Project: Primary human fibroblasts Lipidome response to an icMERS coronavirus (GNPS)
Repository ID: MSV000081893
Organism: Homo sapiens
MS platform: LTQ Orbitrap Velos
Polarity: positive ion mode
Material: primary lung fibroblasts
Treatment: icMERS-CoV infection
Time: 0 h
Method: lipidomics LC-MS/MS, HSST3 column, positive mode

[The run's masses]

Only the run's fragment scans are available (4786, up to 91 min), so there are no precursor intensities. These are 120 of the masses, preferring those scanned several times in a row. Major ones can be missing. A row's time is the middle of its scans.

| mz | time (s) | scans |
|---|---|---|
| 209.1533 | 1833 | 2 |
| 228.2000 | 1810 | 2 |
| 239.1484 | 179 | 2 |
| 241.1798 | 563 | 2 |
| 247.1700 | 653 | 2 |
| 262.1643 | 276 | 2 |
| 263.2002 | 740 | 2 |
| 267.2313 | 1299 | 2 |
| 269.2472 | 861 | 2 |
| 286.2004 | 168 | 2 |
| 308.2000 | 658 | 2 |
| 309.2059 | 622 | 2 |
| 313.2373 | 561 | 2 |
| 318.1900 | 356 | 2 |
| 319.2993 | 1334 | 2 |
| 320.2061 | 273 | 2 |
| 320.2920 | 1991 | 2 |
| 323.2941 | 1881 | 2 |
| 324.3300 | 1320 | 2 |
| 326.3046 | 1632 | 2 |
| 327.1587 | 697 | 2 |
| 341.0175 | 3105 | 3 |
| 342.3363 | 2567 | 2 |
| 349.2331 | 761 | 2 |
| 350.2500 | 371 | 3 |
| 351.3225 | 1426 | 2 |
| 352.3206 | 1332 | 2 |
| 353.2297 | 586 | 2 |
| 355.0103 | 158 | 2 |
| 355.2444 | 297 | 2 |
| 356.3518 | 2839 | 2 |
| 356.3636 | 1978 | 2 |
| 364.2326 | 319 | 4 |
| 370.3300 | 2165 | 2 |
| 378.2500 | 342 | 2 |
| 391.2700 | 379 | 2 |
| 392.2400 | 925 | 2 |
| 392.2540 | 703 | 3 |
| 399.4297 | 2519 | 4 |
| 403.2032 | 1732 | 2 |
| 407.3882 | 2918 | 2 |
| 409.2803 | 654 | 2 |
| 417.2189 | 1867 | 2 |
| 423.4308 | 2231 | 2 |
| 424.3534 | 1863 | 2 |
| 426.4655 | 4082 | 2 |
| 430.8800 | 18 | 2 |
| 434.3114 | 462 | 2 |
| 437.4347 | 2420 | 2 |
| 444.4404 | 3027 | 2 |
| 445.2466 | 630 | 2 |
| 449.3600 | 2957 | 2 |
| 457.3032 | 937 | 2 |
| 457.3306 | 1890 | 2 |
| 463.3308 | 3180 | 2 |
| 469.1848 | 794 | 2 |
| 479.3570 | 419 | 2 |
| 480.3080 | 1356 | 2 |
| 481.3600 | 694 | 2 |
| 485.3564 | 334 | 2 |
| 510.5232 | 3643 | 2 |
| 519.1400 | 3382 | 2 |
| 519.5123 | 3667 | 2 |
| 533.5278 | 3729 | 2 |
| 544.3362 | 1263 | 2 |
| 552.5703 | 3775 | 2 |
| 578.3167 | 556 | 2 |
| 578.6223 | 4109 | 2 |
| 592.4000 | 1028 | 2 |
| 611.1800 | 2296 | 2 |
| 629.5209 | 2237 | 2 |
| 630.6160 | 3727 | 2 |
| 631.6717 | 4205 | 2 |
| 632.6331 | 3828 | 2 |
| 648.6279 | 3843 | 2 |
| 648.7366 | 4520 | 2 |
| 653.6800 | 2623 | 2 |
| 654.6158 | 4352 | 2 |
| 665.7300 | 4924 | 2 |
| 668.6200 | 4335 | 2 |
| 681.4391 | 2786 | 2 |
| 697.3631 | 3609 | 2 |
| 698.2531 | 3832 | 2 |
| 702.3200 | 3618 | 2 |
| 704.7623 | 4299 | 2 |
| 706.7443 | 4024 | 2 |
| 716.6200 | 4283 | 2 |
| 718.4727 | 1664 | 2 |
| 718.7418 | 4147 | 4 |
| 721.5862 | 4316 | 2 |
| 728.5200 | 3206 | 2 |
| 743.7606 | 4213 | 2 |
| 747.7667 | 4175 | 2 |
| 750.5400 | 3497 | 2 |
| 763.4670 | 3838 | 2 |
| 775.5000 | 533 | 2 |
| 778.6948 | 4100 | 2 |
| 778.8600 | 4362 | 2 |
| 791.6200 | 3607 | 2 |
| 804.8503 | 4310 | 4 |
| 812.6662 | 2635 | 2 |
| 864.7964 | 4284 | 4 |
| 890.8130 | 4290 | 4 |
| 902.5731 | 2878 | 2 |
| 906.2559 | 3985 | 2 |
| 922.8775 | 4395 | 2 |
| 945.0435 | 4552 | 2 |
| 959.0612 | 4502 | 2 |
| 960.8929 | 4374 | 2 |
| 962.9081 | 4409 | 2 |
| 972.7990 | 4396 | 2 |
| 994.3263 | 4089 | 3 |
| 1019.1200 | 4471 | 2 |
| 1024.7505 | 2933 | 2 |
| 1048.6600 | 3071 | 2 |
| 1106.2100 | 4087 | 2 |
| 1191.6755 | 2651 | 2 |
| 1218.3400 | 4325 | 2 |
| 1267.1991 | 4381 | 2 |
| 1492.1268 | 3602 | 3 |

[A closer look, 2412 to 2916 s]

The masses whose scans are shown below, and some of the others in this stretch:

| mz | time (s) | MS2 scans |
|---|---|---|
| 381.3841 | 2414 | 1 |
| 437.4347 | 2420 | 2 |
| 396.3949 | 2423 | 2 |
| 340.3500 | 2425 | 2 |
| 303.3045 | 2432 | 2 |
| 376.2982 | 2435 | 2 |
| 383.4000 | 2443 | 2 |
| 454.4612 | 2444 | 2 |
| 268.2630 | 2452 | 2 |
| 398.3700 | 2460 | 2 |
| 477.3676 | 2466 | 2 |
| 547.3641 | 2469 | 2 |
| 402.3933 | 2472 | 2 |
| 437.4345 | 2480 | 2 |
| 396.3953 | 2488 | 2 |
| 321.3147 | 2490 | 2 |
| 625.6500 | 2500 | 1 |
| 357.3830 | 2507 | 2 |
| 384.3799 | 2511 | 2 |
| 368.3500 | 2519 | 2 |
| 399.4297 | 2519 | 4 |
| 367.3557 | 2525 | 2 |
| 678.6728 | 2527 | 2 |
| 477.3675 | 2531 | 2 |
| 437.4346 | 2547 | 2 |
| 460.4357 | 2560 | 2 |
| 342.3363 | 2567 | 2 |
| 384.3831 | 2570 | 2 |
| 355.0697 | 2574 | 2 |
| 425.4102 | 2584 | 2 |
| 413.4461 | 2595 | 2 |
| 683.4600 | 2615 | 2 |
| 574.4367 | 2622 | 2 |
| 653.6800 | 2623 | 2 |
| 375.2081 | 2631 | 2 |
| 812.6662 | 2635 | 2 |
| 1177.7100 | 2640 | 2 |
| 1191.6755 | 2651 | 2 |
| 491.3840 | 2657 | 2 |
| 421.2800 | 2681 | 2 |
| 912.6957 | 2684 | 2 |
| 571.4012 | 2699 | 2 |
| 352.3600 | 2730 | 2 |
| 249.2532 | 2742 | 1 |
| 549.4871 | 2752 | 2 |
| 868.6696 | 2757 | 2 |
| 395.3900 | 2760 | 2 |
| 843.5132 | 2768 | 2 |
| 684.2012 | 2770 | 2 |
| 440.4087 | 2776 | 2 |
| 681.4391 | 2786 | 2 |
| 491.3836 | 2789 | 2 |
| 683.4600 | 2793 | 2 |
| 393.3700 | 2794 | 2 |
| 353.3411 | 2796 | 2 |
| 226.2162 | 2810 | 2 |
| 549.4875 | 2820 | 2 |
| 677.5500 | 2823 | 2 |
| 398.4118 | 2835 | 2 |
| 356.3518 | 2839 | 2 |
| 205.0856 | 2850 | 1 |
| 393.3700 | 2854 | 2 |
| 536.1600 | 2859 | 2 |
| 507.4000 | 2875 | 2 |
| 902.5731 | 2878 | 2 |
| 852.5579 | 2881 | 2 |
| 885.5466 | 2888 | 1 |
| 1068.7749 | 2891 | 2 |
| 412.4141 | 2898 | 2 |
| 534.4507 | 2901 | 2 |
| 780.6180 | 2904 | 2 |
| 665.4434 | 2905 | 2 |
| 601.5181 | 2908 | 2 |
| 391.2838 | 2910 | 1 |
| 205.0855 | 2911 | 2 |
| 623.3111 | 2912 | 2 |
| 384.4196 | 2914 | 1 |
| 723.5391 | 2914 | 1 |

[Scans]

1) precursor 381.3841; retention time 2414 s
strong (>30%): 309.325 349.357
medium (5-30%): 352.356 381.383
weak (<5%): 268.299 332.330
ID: Precursor loses CH4O to 349.357. Formula candidates: C24H49N2O+ 0.62. The first would be C24H48N2O as [M+H]+. Assuming C24H49N2O+: peaks explained: 352.356 C23H46NO+, 349.357 C23H45N2+, 332.330 C23H42N+, 309.325 C20H41N2+.

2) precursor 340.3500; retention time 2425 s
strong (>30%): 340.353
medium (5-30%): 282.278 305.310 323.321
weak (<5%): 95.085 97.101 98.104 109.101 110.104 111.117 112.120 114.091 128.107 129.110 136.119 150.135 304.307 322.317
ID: Fragments with one fitting formula: 111.117 C8H15+, 109.101 C8H13+, 97.101 C7H13+, 95.085 C7H11+.

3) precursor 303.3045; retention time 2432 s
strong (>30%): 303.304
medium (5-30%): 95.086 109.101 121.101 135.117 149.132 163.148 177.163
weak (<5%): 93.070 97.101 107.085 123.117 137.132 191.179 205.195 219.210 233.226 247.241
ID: Composition C22H39+; not identified further.
Possible structures for C22H38 [M+H]+ (probability): CCC=CCC=CCC=CCC=CCCCCCCCCC (in silico): 0.11; other: 0.89
Annotated peaks: m/z 93.070 C7H9+; m/z 95.086 C7H11+; m/z 97.101 C7H13+; m/z 107.085 C8H11+; m/z 109.101 C8H13+; m/z 121.101 C9H13+; m/z 123.117 C9H15+; m/z 135.117 C10H15+; m/z 137.132 C10H17+; m/z 149.132 C11H17+; m/z 163.148 C12H19+; m/z 177.163 C13H21+; m/z 191.179 C14H23+; m/z 205.195 C15H25+ (C7H14 lost); m/z 219.210 C16H27+ (C6H12 lost); m/z 233.226 C17H29+ (C5H10 lost); m/z 247.241 C18H31+ (C4H8 lost); m/z 303.304 C22H39+ (precursor)

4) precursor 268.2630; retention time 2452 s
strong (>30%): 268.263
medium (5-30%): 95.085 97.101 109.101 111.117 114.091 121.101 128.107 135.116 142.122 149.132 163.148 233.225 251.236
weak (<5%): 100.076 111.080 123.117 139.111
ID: A weak lead: FA 17:1 amide, C17H33NO, [M+H]+.
Annotated peaks: m/z 95.085 C7H11+; m/z 97.101 C7H13+; m/z 100.076 C5H10NO+; m/z 109.101 C8H13+; m/z 111.080 C7H11O+; m/z 111.117 C8H15+; m/z 114.091 C6H12NO+; m/z 121.101 C9H13+; m/z 123.117 C9H15+; m/z 128.107 C7H14NO+; m/z 135.116 C10H15+; m/z 139.111 C9H15O+; m/z 142.122 C8H16NO+; m/z 233.225 C17H29+ (H2O + NH3 lost); m/z 251.236 C17H31O+ (NH3 lost); m/z 268.263 C17H34NO+ (precursor)

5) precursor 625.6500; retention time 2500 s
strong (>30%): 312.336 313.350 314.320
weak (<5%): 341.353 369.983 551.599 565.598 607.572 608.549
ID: Tentative composition C40H83N2O2+. What was isolated is the M+2 isotope of that ion.

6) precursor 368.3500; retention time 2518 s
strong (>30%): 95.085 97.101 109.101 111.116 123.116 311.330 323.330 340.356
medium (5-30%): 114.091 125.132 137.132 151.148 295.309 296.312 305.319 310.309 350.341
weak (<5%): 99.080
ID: Tentative composition C23H46NO2+.
Annotated peaks: m/z 95.085 C7H11+; m/z 97.101 C7H13+; m/z 99.080 C6H11O+; m/z 109.101 C8H13+; m/z 111.116 C8H15+; m/z 114.091 C6H12NO+; m/z 123.116 C9H15+; m/z 125.132 C9H17+; m/z 137.132 C10H17+; m/z 151.148 C11H19+; m/z 305.319 C22H41+ (CH5NO2 lost); m/z 310.309 C20H40NO+ (C3H6O lost); m/z 311.330 C21H43O+ (C2H3NO lost); m/z 323.330 C22H43O+ (CH3NO lost); m/z 340.356 C22H46NO+ (CO lost); m/z 350.341 C23H44NO+ (H2O lost)

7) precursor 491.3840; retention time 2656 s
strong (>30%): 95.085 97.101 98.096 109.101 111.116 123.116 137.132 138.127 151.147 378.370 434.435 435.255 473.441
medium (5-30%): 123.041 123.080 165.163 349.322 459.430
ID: Fragments with one fitting formula: 137.132 C10H17+, 123.116 C9H15+, 111.116 C8H15+, 109.101 C8H13+, 98.096 C6H12N+, 97.101 C7H13+, 95.085 C7H11+.

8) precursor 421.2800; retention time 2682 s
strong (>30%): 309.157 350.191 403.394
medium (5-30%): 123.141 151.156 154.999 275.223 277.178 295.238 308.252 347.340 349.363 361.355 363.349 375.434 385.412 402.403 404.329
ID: Tentative composition C27H37N2O2+. This scan alone may not settle the call.

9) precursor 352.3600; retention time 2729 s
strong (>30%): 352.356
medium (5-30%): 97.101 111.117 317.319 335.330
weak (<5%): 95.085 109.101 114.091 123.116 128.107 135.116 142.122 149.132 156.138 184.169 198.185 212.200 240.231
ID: C23H46NO+; most likely C23H45NO as [M+H]+. No structure assigned. Likely class: Fatty Acyls.
Annotated peaks: m/z 95.085 C7H11+; m/z 97.101 C7H13+; m/z 109.101 C8H13+; m/z 111.117 C8H15+; m/z 114.091 C6H12NO+; m/z 123.116 C9H15+; m/z 128.107 C7H14NO+; m/z 135.116 C10H15+; m/z 142.122 C8H16NO+; m/z 149.132 C11H17+; m/z 156.138 C9H18NO+; m/z 184.169 C11H22NO+; m/z 198.185 C12H24NO+; m/z 212.200 C13H26NO+; m/z 240.231 C15H30NO+; m/z 317.319 C23H41+ (H2O + NH3 lost); m/z 335.330 C23H43O+ (NH3 lost); m/z 352.356 C23H46NO+ (precursor)

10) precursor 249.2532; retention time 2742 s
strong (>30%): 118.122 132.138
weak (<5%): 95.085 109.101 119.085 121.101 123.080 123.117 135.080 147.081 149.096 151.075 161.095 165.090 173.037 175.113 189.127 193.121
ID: Fragments with one fitting formula: 132.138 C7H18NO+, 118.122 C6H16NO+.

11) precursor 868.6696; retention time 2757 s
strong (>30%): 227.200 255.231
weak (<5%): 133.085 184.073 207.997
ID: C46H94NO13+; most likely C46H90O13 as [M+NH4]+. No structure assigned. Likely class: Glycerolipids.
Possible structures for C46H90O13 [M+NH4]+ (probability): CCCCCCCCCCCCCC(=O)OCCOCCOCCOCCOCCOCCOCCOCCOCCOCCOC(=O)CCCCCCCCCCC (in silico): 0.22; other: 0.78
Annotated peaks: m/z 227.200 C14H27O2+; m/z 255.231 C16H31O2+

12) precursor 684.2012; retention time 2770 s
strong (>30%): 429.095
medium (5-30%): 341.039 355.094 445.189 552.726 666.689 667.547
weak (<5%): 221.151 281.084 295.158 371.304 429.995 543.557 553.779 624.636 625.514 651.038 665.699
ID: Likely siloxane background ion.

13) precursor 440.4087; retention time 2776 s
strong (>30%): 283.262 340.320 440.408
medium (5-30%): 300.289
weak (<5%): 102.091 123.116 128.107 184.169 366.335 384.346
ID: C27H54NO3+; most likely C27H53NO3 as [M+H]+. No structure assigned.
Possible structures for C27H53NO3 [M+H]+ (probability): CCCCCCCCCCCCCCCC(=O)OCCN1C(C)(C)CC(O)CC1(C)C (in silico): 0.20; other: 0.80
Annotated peaks: m/z 102.091 C5H12NO+; m/z 123.116 C9H15+; m/z 283.262 C18H35O2+; m/z 300.289 C18H38NO2+; m/z 340.320 C21H42NO2+; m/z 440.408 C27H54NO3+ (precursor)

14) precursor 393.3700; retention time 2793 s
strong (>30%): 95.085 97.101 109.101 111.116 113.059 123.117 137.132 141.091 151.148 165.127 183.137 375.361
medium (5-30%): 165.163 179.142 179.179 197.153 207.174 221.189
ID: Tentative composition C26H49O2+.
Annotated peaks: m/z 95.085 C7H11+; m/z 97.101 C7H13+; m/z 109.101 C8H13+; m/z 111.116 C8H15+; m/z 113.059 C6H9O2+; m/z 123.117 C9H15+; m/z 137.132 C10H17+; m/z 141.091 C8H13O2+; m/z 151.148 C11H19+; m/z 165.127 C11H17O+; m/z 165.163 C12H21+; m/z 179.142 C12H19O+; m/z 179.179 C13H23+; m/z 183.137 C11H19O2+; m/z 197.153 C12H21O2+; m/z 207.174 C14H23O+; m/z 221.189 C15H25O+; m/z 375.361 C26H47O+ (H2O lost)

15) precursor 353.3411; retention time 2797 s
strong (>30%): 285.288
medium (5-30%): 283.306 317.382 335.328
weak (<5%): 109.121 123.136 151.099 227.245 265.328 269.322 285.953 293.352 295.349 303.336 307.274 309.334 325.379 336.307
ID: Composition C23H45O2+; not identified further. This scan alone may not settle the call. Some main peaks are unassigned, so the spectrum may be mixed.

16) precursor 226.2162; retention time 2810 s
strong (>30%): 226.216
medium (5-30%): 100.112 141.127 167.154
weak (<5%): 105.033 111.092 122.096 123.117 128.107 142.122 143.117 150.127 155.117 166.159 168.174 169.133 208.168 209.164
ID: Tentative composition C14H28NO+. The call may need more than this one scan.
Annotated peaks: m/z 100.112 C6H14N+; m/z 123.117 C9H15+; m/z 141.127 C9H17O+ (C5H11N lost); m/z 166.159 C11H20N+ (C3H8O lost); m/z 168.174 C11H22N+ (C3H6O lost); m/z 226.216 C14H28NO+ (precursor)

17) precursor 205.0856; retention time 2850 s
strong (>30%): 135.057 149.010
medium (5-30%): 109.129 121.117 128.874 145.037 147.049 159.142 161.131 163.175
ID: Composition C12H13O3+; not identified further. This scan alone may not settle the call. Some main peaks are unassigned, so the spectrum may be mixed.

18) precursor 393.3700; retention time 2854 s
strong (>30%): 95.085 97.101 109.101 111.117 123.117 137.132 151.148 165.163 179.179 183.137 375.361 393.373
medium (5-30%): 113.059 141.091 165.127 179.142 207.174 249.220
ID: Tentative composition C26H49O2+.
Annotated peaks: m/z 95.085 C7H11+; m/z 97.101 C7H13+; m/z 109.101 C8H13+; m/z 111.117 C8H15+; m/z 113.059 C6H9O2+; m/z 123.117 C9H15+; m/z 137.132 C10H17+; m/z 141.091 C8H13O2+; m/z 151.148 C11H19+; m/z 165.127 C11H17O+; m/z 165.163 C12H21+; m/z 179.142 C12H19O+; m/z 179.179 C13H23+; m/z 183.137 C11H19O2+; m/z 207.174 C14H23O+; m/z 249.220 C17H29O+; m/z 375.361 C26H47O+ (H2O lost); m/z 393.373 C26H49O2+ (precursor)

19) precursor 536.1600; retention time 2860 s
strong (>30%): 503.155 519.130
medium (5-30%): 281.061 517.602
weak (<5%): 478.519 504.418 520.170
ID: Likely siloxane background ion. This scan alone may not settle the call.

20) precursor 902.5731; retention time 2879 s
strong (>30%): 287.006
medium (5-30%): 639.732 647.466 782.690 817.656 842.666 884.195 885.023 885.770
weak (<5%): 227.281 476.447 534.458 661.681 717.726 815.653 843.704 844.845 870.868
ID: Tentative composition C47H85NO13P+.

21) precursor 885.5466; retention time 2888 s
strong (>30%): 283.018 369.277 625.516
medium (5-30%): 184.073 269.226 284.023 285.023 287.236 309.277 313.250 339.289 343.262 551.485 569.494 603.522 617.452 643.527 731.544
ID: [M+H]+ of PI 38:5, C47H81O13P. Another ion of the same compound would help confirm this.
Annotated peaks: m/z 269.226 C20H29+; m/z 283.018 C8H12O9P+; m/z 287.236 C20H31O+; m/z 309.277 C20H37O2+; m/z 313.250 C22H33O+; m/z 339.289 C21H39O3+; m/z 343.262 C23H35O2+; m/z 551.485 C38H63O2+; m/z 569.494 C38H65O3+; m/z 617.452 C34H66O7P+; m/z 643.527 C41H71O5+

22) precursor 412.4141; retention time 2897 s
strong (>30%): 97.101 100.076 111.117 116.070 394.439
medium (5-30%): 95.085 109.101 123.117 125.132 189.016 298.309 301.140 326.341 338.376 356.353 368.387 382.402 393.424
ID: Precursor loses CH2O to 382.402, C4H8 to 356.353. Fragments with one fitting formula: 125.132 C9H17+, 123.117 C9H15+, 116.070 C5H10NO2+, 111.117 C8H15+, 109.101 C8H13+, 97.101 C7H13+, 95.085 C7H11+.

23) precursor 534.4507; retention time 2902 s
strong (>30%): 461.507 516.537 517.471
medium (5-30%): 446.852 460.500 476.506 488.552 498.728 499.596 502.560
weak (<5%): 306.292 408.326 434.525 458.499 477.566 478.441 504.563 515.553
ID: Tentative composition C33H60NO4+. This scan alone may not settle the call.

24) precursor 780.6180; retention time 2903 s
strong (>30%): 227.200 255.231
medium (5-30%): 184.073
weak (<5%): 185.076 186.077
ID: C42H86NO11+; most likely C42H82O11 as [M+NH4]+. No structure assigned. Likely class: Glycerolipids.
Possible structures for C42H82O11 [M+NH4]+ (probability): CCCCCCCCCCCCCC(=O)OCCOCCOCCOCCOCCOCCOCCOCCOC(=O)CCCCCCCCCCC (in silico): 0.21; other: 0.79
Annotated peaks: m/z 227.200 C14H27O2+; m/z 255.231 C16H31O2+

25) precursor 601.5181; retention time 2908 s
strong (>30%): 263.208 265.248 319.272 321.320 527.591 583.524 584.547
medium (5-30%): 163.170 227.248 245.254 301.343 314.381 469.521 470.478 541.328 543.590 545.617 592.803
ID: Tentative composition C39H69O4+. This scan alone may not settle the call.

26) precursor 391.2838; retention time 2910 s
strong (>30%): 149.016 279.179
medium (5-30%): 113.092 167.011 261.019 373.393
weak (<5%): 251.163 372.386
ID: Tentative composition C24H39O4+. This scan alone may not settle the call. Some main peaks are unassigned, so the spectrum may be mixed.

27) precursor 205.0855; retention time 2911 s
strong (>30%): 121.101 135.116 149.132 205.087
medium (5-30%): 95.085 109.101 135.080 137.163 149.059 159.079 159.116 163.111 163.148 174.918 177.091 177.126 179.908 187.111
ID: Composition C12H13O3+; not identified further. This scan alone may not settle the call.

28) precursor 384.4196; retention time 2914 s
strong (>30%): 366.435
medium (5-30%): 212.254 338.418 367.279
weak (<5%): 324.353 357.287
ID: Tentative composition C25H54NO+. This scan alone may not settle the call.

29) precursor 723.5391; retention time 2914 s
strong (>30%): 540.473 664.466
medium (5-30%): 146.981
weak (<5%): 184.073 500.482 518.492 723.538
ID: [M+Na]+ of SM 34:2;O2, C39H77N2O6P.
Annotated peaks: m/z 146.981 C2H5NaO4P+; m/z 664.466 C36H68NNaO6P+ (C3H9N lost); m/z 723.538 C39H77N2NaO6P+ (precursor)

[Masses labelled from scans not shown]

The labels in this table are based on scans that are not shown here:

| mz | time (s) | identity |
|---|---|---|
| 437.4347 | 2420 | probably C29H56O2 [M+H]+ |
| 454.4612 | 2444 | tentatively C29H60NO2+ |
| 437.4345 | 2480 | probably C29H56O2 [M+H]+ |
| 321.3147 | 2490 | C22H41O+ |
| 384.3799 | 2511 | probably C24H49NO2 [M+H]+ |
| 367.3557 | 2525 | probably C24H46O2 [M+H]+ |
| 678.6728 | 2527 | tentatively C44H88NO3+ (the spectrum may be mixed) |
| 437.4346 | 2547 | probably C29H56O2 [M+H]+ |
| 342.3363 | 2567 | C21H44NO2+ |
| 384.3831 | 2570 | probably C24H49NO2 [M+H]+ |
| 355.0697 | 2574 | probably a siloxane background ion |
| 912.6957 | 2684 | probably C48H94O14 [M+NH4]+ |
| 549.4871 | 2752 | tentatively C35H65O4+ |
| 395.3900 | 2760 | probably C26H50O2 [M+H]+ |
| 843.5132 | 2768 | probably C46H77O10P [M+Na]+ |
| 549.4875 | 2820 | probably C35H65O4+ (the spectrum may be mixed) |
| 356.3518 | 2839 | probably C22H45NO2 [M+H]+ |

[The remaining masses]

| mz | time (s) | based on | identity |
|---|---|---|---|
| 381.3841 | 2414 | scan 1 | not assigned |
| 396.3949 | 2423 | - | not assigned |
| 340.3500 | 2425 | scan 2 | not assigned |
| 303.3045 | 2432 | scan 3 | C22H39+ |
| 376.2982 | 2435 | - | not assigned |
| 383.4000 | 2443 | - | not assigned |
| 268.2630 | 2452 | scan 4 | tentatively FA 17:1 amide, C17H33NO [M+H]+, usually a lab contaminant |
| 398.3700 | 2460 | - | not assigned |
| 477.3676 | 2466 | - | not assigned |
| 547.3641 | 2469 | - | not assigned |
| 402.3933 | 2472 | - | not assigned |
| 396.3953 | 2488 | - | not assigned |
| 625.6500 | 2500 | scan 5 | perhaps an isotope peak of C40H83N2O2+ |
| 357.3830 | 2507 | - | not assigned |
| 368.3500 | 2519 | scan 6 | tentatively C23H46NO2+ |
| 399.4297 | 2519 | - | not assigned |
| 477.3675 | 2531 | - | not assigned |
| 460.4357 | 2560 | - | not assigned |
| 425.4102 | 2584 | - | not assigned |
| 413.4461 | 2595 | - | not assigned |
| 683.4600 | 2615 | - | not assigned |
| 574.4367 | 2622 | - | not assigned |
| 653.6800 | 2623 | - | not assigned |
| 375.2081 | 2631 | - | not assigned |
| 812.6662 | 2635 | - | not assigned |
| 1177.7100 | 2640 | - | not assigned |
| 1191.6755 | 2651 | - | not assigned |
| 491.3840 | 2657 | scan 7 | not assigned |
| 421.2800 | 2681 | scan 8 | tentatively C27H37N2O2+ |
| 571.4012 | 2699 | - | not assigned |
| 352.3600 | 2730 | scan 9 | probably C23H45NO [M+H]+ |
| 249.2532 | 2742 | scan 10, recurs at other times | not assigned (perhaps background, or a peak's tail) |
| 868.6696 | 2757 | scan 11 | probably C46H90O13 [M+NH4]+ |
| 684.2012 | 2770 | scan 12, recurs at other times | probably a siloxane background ion (perhaps background, or a peak's tail) |
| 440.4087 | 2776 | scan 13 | probably C27H53NO3 [M+H]+ |
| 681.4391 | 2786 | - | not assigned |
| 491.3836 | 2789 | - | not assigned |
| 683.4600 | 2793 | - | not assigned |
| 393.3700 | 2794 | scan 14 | tentatively C26H49O2+ |
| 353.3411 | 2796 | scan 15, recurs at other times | probably C23H45O2+ (the spectrum may be mixed) (perhaps background, or a peak's tail) |
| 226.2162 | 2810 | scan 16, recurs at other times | tentatively C14H28NO+ (perhaps background, or a peak's tail) |
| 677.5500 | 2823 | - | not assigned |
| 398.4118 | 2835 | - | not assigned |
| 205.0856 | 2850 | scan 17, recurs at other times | probably C12H13O3+ (the spectrum may be mixed) (perhaps background, or a peak's tail) |
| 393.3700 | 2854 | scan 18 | tentatively C26H49O2+ |
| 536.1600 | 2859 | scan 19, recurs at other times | probably a siloxane background ion (perhaps background, or a peak's tail) |
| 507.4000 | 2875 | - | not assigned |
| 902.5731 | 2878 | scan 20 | tentatively C47H85NO13P+ |
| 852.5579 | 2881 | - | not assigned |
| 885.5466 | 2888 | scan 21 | likely PI 38:5, C47H81O13P [M+H]+ |
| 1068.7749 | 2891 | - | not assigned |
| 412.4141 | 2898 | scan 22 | not assigned |
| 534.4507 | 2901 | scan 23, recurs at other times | tentatively C33H60NO4+ (perhaps background, or a peak's tail) |
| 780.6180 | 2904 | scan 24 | probably C42H82O11 [M+NH4]+ |
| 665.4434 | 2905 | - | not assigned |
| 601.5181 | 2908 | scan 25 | tentatively C39H69O4+ |
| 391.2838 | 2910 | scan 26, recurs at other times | tentatively C24H39O4+ (the spectrum may be mixed) (perhaps background, or a peak's tail) |
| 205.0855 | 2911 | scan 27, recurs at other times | probably C12H13O3+ (perhaps background, or a peak's tail) |
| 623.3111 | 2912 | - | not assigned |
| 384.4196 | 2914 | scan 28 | tentatively C25H54NO+ |
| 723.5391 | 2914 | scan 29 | SM 34:2;O2, C39H77N2O6P [M+Na]+ |